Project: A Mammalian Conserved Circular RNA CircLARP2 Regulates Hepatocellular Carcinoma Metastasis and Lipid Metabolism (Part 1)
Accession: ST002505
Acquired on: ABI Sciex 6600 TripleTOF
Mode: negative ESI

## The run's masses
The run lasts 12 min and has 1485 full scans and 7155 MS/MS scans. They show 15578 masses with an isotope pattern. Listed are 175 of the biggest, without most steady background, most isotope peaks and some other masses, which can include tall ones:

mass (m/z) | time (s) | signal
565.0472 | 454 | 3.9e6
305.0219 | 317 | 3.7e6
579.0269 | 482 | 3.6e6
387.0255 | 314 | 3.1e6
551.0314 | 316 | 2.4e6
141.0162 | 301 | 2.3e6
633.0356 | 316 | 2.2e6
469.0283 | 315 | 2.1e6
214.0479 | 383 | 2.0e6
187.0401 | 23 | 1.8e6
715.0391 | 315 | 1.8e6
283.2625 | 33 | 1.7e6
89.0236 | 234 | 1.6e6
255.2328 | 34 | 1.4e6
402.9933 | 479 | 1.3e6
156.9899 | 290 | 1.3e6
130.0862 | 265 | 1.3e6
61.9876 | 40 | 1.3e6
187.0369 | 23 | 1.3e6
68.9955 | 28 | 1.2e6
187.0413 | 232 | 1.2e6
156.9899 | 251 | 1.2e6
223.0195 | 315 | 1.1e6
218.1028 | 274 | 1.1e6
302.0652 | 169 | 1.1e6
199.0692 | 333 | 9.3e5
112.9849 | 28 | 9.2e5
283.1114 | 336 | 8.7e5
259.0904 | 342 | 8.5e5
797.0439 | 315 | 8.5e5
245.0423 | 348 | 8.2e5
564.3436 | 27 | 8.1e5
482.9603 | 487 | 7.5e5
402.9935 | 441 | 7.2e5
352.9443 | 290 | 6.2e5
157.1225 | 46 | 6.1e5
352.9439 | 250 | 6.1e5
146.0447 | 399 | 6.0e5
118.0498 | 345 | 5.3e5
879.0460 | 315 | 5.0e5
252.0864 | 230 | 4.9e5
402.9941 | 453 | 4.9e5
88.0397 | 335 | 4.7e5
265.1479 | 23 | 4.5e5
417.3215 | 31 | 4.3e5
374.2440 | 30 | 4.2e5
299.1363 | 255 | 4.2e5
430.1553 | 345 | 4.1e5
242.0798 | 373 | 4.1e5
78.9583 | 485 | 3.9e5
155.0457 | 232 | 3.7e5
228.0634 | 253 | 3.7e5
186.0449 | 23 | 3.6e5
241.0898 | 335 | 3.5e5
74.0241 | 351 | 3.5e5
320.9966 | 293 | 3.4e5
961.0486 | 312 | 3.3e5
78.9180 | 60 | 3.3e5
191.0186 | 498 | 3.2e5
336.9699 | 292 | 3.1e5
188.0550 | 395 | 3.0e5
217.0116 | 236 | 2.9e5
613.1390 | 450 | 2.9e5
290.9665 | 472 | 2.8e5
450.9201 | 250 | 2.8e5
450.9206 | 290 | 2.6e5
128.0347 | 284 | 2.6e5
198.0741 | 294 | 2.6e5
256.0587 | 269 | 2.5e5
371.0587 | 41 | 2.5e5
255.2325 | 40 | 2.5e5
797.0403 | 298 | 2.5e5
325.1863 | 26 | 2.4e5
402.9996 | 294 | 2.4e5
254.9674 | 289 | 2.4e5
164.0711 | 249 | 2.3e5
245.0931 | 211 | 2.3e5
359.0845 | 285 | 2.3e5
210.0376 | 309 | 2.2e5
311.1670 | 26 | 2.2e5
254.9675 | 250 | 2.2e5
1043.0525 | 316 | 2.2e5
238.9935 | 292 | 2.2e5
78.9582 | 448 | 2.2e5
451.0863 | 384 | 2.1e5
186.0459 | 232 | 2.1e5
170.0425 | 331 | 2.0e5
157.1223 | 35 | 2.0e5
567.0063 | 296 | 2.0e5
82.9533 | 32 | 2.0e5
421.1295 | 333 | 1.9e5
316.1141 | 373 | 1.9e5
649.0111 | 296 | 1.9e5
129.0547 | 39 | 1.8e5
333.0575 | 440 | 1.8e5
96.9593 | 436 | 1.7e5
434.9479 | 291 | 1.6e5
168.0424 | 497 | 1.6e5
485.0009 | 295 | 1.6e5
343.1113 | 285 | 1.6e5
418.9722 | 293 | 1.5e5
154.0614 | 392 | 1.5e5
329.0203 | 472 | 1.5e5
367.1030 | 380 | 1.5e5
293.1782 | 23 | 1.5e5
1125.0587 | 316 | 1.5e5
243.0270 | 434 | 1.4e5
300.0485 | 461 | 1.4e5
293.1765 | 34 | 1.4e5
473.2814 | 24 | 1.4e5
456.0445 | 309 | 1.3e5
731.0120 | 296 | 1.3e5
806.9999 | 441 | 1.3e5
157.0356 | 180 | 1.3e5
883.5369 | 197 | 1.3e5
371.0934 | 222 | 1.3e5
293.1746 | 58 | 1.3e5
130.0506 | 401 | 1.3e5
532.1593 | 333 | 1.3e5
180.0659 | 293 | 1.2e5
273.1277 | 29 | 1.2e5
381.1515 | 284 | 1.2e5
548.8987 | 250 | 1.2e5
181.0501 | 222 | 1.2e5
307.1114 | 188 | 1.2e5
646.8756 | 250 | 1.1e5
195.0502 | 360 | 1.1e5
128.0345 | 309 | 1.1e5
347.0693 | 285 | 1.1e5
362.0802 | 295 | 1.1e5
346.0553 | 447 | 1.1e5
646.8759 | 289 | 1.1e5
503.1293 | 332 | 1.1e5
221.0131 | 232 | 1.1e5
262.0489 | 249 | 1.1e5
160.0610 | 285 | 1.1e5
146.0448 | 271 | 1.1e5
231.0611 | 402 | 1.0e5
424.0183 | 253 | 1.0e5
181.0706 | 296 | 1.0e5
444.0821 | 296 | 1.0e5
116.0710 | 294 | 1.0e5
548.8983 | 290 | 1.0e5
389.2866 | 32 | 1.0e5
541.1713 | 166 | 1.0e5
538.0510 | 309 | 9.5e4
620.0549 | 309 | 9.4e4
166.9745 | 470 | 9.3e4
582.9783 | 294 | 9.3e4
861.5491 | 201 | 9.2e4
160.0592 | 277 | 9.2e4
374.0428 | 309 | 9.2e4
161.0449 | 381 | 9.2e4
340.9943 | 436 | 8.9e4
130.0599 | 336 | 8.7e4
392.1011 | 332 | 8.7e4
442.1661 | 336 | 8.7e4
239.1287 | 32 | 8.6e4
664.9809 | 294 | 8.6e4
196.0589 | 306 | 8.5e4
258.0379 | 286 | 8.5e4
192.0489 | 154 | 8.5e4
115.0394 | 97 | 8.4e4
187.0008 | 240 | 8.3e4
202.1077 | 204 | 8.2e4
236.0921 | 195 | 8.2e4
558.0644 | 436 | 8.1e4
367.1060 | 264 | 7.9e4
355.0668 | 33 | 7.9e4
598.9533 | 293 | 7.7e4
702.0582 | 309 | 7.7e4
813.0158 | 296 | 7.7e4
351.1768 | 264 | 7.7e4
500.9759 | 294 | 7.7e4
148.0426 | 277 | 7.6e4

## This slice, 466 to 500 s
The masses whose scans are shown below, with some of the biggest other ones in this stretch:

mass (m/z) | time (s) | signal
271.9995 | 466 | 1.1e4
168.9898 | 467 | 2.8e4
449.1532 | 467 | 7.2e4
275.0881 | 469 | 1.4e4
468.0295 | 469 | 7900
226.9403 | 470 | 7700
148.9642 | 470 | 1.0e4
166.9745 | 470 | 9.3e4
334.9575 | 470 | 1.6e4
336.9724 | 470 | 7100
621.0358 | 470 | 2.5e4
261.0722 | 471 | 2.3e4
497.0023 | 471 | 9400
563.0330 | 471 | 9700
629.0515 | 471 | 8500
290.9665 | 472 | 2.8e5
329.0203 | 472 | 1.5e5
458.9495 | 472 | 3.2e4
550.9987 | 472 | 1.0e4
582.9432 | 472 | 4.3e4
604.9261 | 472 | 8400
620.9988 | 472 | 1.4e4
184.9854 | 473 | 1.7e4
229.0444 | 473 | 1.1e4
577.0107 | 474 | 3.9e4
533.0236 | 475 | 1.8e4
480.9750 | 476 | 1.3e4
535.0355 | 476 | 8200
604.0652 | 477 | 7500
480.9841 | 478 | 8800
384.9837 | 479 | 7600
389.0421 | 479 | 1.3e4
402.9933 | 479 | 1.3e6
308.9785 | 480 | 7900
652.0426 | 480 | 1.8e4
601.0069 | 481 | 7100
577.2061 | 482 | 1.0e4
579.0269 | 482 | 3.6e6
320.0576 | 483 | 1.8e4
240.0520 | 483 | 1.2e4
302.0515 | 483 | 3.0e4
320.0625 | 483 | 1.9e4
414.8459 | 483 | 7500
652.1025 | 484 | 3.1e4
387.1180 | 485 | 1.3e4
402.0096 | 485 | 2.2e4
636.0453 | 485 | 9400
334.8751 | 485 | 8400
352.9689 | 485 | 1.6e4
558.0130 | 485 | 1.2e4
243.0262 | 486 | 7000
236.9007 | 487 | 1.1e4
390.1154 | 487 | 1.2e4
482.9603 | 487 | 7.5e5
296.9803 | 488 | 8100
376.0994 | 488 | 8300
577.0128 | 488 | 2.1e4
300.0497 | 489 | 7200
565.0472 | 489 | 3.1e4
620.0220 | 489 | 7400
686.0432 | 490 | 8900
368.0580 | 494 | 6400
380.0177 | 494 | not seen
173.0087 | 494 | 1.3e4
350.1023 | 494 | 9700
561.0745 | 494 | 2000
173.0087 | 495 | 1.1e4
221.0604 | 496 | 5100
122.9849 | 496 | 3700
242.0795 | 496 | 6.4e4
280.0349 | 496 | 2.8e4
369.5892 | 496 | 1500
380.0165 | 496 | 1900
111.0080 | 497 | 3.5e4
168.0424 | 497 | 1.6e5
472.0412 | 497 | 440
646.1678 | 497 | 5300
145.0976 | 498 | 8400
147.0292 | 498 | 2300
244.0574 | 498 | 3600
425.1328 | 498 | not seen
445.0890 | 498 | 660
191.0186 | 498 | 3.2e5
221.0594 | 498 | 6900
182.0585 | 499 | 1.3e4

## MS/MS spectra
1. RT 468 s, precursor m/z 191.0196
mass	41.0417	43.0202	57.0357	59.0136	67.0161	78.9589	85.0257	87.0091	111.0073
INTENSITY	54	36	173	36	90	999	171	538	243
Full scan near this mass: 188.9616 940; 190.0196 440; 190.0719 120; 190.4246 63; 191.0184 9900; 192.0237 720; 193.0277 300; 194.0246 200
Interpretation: Likely Citric acid, O=C(O)CC(O)(CC(=O)O)C(=O)O (C6H8O7, [M-H]-). Some main peaks are unassigned, so the spectrum may be mixed.

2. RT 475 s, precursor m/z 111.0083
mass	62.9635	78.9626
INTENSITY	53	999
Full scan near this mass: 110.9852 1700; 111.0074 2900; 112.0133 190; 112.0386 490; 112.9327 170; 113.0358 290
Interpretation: Ion C5H3O3-, likely [M-H]- of C5H4O3; structure open. Some main peaks are unassigned, so the spectrum may be mixed.

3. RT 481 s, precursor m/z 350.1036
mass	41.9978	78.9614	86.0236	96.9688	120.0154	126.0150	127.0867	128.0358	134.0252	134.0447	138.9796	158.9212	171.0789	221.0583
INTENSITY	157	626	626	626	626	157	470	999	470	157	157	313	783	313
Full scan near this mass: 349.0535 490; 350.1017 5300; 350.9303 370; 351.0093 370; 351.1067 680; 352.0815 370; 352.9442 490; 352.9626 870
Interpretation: Ion C12H20N3O7S-, likely [M-H]- of C12H21N3O7S; structure open. Class: Carboxylic acids and derivatives. A better scan would help confirm this.
Peak assignments:
- 41.9978: CNO-
- 86.0236: C3H4NO2-
- 126.0150: C6H6OS-•
- 127.0867: C6H11N2O-
- 128.0358: C5H6NO3-
- 134.0252: C7H4NO2-
- 134.0447: C4H8NO4-
- 171.0789: C10H9N3-•
- 221.0583: C7H13N2O4S-

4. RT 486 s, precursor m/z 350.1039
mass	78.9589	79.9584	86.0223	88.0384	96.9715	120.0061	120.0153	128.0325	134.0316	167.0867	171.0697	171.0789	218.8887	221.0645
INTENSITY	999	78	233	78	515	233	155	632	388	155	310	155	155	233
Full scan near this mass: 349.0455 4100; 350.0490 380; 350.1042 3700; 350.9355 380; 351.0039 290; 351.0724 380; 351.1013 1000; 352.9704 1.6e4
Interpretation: Ion formula C12H20N3O7S-; adduct and structure open. A better scan would help confirm this. Some main peaks are unassigned, so the spectrum may be mixed.

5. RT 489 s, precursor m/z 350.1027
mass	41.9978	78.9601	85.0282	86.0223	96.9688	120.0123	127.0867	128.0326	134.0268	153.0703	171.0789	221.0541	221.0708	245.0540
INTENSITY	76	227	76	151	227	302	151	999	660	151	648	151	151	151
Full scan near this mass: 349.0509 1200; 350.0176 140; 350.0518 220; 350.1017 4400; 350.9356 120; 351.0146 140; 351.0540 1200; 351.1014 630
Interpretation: Ion C12H20N3O7S-, likely [M-H]- of C12H21N3O7S; structure open. Class: Carboxylic acids and derivatives.
Peak assignments:
- 41.9978: CNO-
- 120.0123: C3H6NO2S-
- 127.0867: C6H11N2O-
- 134.0268: C4H8NO2S-
- 171.0789: C10H9N3-•
- 245.0540: C9H11NO7-•

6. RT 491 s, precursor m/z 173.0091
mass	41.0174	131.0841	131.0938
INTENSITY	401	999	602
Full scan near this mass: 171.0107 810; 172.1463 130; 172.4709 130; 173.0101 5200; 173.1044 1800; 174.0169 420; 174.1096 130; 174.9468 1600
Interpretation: Best ion formula, uncertain: C6H5O6-. Some main peaks are unassigned, so the spectrum may be mixed.

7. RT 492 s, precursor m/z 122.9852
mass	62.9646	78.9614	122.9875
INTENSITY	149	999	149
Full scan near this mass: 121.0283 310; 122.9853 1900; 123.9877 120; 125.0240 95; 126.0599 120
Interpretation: Best ion formula, uncertain: C2H4O4P-. A better scan would help confirm this. Some main peaks are unassigned, so the spectrum may be mixed.

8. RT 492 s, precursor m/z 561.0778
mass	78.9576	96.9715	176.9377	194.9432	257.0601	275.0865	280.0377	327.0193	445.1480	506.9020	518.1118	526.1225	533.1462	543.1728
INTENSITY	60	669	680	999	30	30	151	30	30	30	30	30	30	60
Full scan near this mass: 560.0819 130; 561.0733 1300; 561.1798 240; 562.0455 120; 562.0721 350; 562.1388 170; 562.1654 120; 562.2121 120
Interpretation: Reads as inorganic or metal-containing ion.

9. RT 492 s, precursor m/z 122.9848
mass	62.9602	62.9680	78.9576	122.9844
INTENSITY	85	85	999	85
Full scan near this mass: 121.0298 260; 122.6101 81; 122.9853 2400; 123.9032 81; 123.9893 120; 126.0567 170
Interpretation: Ion C2H4O4P-, likely [M-H]- of C2H5O4P; structure open.

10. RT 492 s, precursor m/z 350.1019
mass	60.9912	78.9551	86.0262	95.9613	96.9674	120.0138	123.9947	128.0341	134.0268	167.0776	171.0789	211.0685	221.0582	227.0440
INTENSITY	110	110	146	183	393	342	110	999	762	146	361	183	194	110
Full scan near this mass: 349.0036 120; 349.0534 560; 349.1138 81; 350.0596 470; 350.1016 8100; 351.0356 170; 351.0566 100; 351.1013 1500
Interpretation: Best ion formula, uncertain: C12H20N3O7S-.
Peak assignments:
- 128.0341: C5H6NO3-
- 134.0268: C4H8NO2S-
- 167.0776: C9H13NS-•
- 171.0789: C10H9N3-•
- 221.0582: C7H13N2O4S-
- 227.0440: C9H9NO6-•

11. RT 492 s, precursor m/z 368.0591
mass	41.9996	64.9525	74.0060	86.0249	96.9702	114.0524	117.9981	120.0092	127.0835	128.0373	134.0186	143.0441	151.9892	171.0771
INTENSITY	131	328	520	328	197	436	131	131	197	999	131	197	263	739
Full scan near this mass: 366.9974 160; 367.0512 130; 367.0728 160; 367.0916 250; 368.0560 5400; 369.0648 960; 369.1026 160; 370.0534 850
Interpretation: [M-H]- of C11H19N3O7S2; best candidate, uncertain: NC(CCC(=O)NC(CSSCC(N)C(=O)O)C(=O)O)C(=O)O. Class: Carboxylic acids and derivatives.
Peak assignments:
- 64.9525: HS2-
- 74.0060: C2H4NS-
- 86.0249: C3H4NO2-
- 134.0186: C8H6S-•
- 171.0771: C7H11N2O3-
Candidates for C11H19N3O7S2 [M-H]-, with the chance of each:
- NC(CCC(=O)NC(CSSCC(N)C(=O)O)C(=O)O)C(=O)O, p=60%
- gamma-glutamylcystine, NC(CCC(=O)C(SSCC(N)C(=O)O)C(N)C(=O)O)C(=O)O, p=5%
- not listed, p=35%

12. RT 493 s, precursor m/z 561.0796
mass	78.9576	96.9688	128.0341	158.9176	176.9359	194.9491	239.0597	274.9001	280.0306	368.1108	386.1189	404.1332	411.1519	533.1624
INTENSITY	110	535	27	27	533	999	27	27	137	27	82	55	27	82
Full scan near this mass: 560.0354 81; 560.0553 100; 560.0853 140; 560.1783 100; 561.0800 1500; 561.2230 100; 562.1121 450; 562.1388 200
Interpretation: Reads as inorganic or metal-containing ion.

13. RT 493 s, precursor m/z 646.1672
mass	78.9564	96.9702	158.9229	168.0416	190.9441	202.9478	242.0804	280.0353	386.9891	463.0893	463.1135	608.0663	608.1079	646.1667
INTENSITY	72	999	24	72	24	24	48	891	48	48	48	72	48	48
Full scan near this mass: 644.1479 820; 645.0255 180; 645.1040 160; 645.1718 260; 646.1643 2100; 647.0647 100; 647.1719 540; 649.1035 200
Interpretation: Ranked ion formulas (unconfirmed): C30H33NO13P- 0.14.

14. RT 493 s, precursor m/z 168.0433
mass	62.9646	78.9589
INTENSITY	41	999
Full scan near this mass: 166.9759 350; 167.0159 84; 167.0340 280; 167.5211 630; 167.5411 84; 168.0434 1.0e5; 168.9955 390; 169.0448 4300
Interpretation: Ion C4H11NO4P-, likely [M-H]- of C4H12NO4P; structure open. Class: Organic phosphoric acids and derivatives. A better scan would help confirm this.
Peak assignments:
- 78.9589: O3P-
Candidates for C4H12NO4P [M-H]-, with the chance of each:
- Demanyl phosphate, CN(C)CCOP(=O)(O)O, p=31%
- 2-(ethylamino)ethyl dihydrogen phosphate, CCNCCOP(=O)(O)O, p=5%
- not listed, p=64%

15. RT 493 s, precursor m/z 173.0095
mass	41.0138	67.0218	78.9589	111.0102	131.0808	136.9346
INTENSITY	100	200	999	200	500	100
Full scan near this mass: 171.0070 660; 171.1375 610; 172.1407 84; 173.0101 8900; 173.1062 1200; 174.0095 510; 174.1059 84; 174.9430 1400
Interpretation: Ion formula C6H5O6-; adduct and structure open. A better scan would help confirm this. Some main peaks are unassigned, so the spectrum may be mixed.

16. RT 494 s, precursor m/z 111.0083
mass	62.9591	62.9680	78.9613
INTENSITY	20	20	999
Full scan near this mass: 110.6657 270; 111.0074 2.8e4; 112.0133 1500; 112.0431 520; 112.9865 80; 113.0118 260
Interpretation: Ion C5H3O3-, likely [M-H]- of C5H4O3; structure open. Some main peaks are unassigned, so the spectrum may be mixed.

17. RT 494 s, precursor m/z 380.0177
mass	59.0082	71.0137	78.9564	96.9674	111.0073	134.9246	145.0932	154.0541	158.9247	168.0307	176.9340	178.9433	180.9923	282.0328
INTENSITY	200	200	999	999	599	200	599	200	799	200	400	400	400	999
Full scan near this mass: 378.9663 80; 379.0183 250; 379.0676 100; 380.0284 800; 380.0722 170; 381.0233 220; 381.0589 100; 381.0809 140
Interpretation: Ion formula C8H16NO12P2-; adduct and structure open. A better scan would help confirm this. Some main peaks are unassigned, so the spectrum may be mixed.

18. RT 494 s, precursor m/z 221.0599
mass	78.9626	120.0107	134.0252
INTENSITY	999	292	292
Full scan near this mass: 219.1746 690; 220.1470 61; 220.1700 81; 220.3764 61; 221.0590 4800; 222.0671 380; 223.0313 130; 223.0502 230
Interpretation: This mass peaks at the same time as that of scan 3, whose fragments include this mass, so it may be a piece formed before the scan. From this scan alone: Ion formula C7H13N2O4S-; adduct and structure open. A better scan would help confirm this. Some main peaks are unassigned, so the spectrum may be mixed.

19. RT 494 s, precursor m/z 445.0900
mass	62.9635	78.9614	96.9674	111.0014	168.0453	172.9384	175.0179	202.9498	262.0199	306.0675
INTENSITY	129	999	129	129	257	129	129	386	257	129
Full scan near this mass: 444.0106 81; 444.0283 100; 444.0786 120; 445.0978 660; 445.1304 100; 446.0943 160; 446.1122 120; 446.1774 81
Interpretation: Reads as inorganic or metal-containing ion.

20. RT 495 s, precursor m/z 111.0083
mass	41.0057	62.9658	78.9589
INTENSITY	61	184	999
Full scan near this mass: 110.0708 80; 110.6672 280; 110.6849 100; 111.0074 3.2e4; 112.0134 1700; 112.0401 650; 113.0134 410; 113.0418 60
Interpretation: Reads as inorganic or metal-containing ion.

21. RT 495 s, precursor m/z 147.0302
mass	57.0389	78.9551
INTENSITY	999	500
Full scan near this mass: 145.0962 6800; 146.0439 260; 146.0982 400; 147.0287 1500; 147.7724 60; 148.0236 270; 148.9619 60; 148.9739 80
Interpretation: Ion formula C5H7O5-; adduct and structure open. A better scan would help confirm this. Some main peaks are unassigned, so the spectrum may be mixed.

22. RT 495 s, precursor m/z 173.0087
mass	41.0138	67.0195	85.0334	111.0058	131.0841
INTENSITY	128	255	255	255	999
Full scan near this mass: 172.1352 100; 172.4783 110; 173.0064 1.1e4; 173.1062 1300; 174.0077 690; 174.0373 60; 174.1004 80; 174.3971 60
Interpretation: Ion C6H5O6-, likely [M-H]- of C6H6O6; structure open. Some main peaks are unassigned, so the spectrum may be mixed.

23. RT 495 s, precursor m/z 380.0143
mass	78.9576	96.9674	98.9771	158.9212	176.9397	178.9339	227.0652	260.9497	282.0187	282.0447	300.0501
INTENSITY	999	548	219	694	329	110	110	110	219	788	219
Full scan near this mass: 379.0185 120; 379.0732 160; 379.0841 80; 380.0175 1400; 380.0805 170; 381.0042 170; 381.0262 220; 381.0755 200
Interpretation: Ion formula C8H16NO12P2-; adduct and structure open. A better scan would help confirm this.

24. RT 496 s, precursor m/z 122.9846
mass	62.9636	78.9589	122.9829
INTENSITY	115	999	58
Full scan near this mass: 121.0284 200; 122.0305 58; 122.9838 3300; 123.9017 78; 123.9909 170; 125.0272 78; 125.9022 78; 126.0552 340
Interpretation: Ion formula C2H4O4P-; adduct and structure open.
Peak assignments:
- 78.9589: O3P-

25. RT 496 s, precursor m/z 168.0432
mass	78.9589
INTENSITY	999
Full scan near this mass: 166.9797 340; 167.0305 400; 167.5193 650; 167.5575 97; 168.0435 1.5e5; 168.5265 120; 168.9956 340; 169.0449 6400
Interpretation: Ion C4H11NO4P-, likely [M-H]- of C4H12NO4P; structure open. Class: Organic phosphoric acids and derivatives.
Peak assignments:
- 78.9589: O3P-
Candidates for C4H12NO4P [M-H]-, with the chance of each:
- Demanyl phosphate, CN(C)CCOP(=O)(O)O, p=34%
- 2-(ethylamino)ethyl dihydrogen phosphate, CCNCCOP(=O)(O)O, p=5%
- not listed, p=61%

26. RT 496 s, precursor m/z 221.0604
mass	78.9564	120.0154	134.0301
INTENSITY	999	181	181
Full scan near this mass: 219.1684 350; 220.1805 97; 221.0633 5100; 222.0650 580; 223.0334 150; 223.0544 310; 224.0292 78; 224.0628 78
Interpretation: Ion formula C7H13N2O4S-; adduct and structure open. A better scan would help confirm this. Some main peaks are unassigned, so the spectrum may be mixed.

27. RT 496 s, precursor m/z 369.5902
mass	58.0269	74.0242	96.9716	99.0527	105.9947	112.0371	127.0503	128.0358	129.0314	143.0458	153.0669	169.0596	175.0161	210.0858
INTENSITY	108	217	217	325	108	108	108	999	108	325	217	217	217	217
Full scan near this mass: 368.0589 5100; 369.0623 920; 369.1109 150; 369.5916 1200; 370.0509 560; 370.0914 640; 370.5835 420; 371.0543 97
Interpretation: Small ions: 143.0458 C5H7N2O3-, 128.0358 C5H6NO3-, 74.0242 C2H4NO2-. Commonly read as 74.0242 (glycinate), though other structures fit. The spectrum may be mixed.

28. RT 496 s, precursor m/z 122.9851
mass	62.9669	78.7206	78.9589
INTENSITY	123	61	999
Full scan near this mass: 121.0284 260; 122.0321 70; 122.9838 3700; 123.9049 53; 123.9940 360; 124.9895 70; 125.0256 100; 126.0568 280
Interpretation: Ion formula C2H4O4P-; adduct and structure open.
Peak assignments:
- 78.9589: O3P-

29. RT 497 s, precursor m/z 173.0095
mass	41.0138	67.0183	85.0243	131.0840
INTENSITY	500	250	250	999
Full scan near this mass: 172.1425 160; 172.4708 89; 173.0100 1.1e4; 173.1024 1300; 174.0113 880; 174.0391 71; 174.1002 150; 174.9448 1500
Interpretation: Ion formula C6H5O6-; adduct and structure open. A better scan would help confirm this. Some main peaks are unassigned, so the spectrum may be mixed.

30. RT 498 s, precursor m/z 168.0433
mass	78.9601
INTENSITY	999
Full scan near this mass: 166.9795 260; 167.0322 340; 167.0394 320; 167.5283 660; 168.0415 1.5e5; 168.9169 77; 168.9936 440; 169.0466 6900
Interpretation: Ion formula C4H11NO4P-; adduct and structure open. A better scan would help confirm this.

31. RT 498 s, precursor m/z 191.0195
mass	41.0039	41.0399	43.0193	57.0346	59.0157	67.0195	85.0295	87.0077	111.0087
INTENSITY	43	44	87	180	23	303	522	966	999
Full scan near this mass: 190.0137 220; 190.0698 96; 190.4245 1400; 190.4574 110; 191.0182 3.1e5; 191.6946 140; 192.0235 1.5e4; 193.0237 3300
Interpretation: Putatively Citric acid (C6H8O7, [M-H]-): C(O)(CC(=O)O)(CC(=O)O)C(=O)O. Belongs to Organic acids and derivatives / Carboxylic acids and derivatives.
Peak assignments:
- 41.0039: C2HO-
- 57.0346: C3H5O-
- 67.0195: C4H3O-
- 85.0295: C4H5O2-
- 87.0077: C3H3O3-
- 111.0087: C5H3O3-

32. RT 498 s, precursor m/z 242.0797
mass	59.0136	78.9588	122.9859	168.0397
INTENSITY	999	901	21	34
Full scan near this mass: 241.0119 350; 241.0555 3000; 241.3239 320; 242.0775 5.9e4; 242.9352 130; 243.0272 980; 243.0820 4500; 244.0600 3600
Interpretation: Ion formula C7H17NO6P-; adduct and structure open.
Peak assignments:
- 59.0136: C2H3O2-
- 78.9588: O3P-
Candidates for C7H18NO6P [M-H]-, with the chance of each:
- CN(C)CCOP(=O)(O)OCC(O)CO, p=10%
- not listed, p=90%

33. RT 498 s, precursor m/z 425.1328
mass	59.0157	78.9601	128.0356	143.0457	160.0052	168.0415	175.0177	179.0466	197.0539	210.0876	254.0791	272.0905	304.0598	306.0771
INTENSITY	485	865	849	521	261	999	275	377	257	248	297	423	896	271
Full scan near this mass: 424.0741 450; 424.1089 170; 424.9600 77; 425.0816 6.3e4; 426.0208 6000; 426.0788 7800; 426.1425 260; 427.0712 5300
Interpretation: Small ions: 143.0457 C5H7N2O3-, 128.0356 C5H6NO3-.

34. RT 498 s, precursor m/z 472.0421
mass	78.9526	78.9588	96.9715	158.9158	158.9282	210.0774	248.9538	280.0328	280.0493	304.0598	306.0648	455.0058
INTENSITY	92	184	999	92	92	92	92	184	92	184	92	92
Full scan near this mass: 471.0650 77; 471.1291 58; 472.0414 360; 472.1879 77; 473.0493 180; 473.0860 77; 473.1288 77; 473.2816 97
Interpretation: No confident match or formula.

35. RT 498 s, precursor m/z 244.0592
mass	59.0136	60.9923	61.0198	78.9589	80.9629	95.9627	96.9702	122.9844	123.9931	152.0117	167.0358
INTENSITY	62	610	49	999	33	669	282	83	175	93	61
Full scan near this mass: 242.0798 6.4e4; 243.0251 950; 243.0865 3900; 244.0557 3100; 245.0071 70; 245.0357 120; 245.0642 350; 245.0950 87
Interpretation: Ranked ion formulas (unconfirmed): C6H15NO7P- 0.31. Small ions: 59.0136 C2H3O2-.

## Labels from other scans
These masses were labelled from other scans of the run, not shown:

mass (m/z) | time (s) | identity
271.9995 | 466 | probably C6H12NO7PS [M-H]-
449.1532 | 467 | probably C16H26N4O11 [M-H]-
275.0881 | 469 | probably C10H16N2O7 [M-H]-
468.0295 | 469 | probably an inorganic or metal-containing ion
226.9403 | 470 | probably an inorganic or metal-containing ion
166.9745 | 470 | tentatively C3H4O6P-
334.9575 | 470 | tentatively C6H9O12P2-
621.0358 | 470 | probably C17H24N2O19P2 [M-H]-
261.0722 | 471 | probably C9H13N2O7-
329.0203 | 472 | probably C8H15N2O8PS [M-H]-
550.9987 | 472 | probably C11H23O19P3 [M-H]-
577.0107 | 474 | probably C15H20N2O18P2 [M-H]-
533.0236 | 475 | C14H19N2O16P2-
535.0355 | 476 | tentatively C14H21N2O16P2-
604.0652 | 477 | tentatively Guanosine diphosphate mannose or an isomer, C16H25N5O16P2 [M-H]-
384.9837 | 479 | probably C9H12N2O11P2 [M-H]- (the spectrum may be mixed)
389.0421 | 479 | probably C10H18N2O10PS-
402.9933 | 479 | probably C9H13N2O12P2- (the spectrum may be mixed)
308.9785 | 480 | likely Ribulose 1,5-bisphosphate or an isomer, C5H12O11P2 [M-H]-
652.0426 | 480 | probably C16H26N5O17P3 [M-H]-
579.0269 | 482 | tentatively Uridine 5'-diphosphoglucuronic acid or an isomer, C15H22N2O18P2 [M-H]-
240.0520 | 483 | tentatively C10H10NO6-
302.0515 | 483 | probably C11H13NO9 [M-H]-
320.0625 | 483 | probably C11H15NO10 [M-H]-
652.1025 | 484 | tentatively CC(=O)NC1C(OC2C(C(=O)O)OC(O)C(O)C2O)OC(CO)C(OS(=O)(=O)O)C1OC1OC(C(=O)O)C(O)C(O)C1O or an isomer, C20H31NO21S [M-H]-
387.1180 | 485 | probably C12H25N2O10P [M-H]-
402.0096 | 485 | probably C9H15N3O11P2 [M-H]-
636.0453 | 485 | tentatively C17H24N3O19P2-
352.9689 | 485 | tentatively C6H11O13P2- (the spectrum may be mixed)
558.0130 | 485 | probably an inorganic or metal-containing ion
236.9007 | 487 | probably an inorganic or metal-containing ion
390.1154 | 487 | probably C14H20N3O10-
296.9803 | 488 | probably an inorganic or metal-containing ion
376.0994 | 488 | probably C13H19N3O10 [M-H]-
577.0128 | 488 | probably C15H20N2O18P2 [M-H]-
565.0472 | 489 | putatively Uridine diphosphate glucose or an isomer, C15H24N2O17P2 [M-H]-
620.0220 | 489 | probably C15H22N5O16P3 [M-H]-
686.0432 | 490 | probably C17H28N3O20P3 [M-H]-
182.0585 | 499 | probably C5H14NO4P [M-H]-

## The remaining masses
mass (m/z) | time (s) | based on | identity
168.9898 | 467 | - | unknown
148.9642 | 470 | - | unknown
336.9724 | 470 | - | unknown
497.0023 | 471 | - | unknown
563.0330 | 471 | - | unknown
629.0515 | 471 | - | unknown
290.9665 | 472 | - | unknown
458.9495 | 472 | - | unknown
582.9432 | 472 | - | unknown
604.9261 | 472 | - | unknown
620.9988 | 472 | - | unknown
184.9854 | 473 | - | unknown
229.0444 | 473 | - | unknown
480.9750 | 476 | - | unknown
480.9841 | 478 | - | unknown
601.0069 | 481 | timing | probably [M+Na-2H]- of the molecule that gives 579.0269 (tentatively Uridine 5'-diphosphoglucuronic acid or an isomer)
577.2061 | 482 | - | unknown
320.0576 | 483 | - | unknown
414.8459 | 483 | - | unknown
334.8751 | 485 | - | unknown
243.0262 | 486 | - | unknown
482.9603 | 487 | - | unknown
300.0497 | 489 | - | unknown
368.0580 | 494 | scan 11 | tentatively NC(CCC(=O)NC(CSSCC(N)C(=O)O)C(=O)O)C(=O)O, C11H19N3O7S2 [M-H]-
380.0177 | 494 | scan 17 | probably C8H16NO12P2- (the spectrum may be mixed) (not in the survey scan, so doubtful)
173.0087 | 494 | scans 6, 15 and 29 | tentatively C6H5O6- (the spectrum may be mixed)
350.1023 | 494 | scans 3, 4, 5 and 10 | probably C12H21N3O7S [M-H]-
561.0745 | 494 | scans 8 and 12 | probably an inorganic or metal-containing ion
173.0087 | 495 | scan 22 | probably C6H6O6 [M-H]- (the spectrum may be mixed)
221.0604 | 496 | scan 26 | probably C7H13N2O4S- (the spectrum may be mixed)
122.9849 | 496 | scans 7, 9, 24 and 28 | probably C2H5O4P [M-H]-
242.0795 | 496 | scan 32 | C7H17NO6P-
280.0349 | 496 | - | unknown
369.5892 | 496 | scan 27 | unknown
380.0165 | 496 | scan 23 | probably C8H16NO12P2-
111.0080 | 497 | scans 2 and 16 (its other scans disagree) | probably C5H4O3 [M-H]- (the spectrum may be mixed)
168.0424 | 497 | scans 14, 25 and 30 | probably C4H12NO4P [M-H]-
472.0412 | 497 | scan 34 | unknown
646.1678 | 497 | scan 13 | unknown
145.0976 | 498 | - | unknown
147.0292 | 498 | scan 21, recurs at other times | probably C5H7O5- (the spectrum may be mixed) (perhaps background, or a peak's tail)
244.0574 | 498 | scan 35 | unknown
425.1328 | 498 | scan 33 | unknown
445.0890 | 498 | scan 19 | probably an inorganic or metal-containing ion
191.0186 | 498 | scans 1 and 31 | likely Citric acid, C6H8O7 [M-H]- (the spectrum may be mixed)
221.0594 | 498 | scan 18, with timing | C7H13N2O4S-, probably an in-source fragment of the molecule that gives 350.1023 (C12H21N3O7S)

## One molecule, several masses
- At 482 s, 2 masses probably come from one molecule, tentatively Uridine 5'-diphosphoglucuronic acid or an isomer (C15H22N2O18P2): 579.0269 [M-H]- and 601.0069 [M+Na-2H]-.
- At 494 s, 2 masses probably come from one molecule, C12H21N3O7S: 350.1023 [M-H]- and 221.0594 fragment.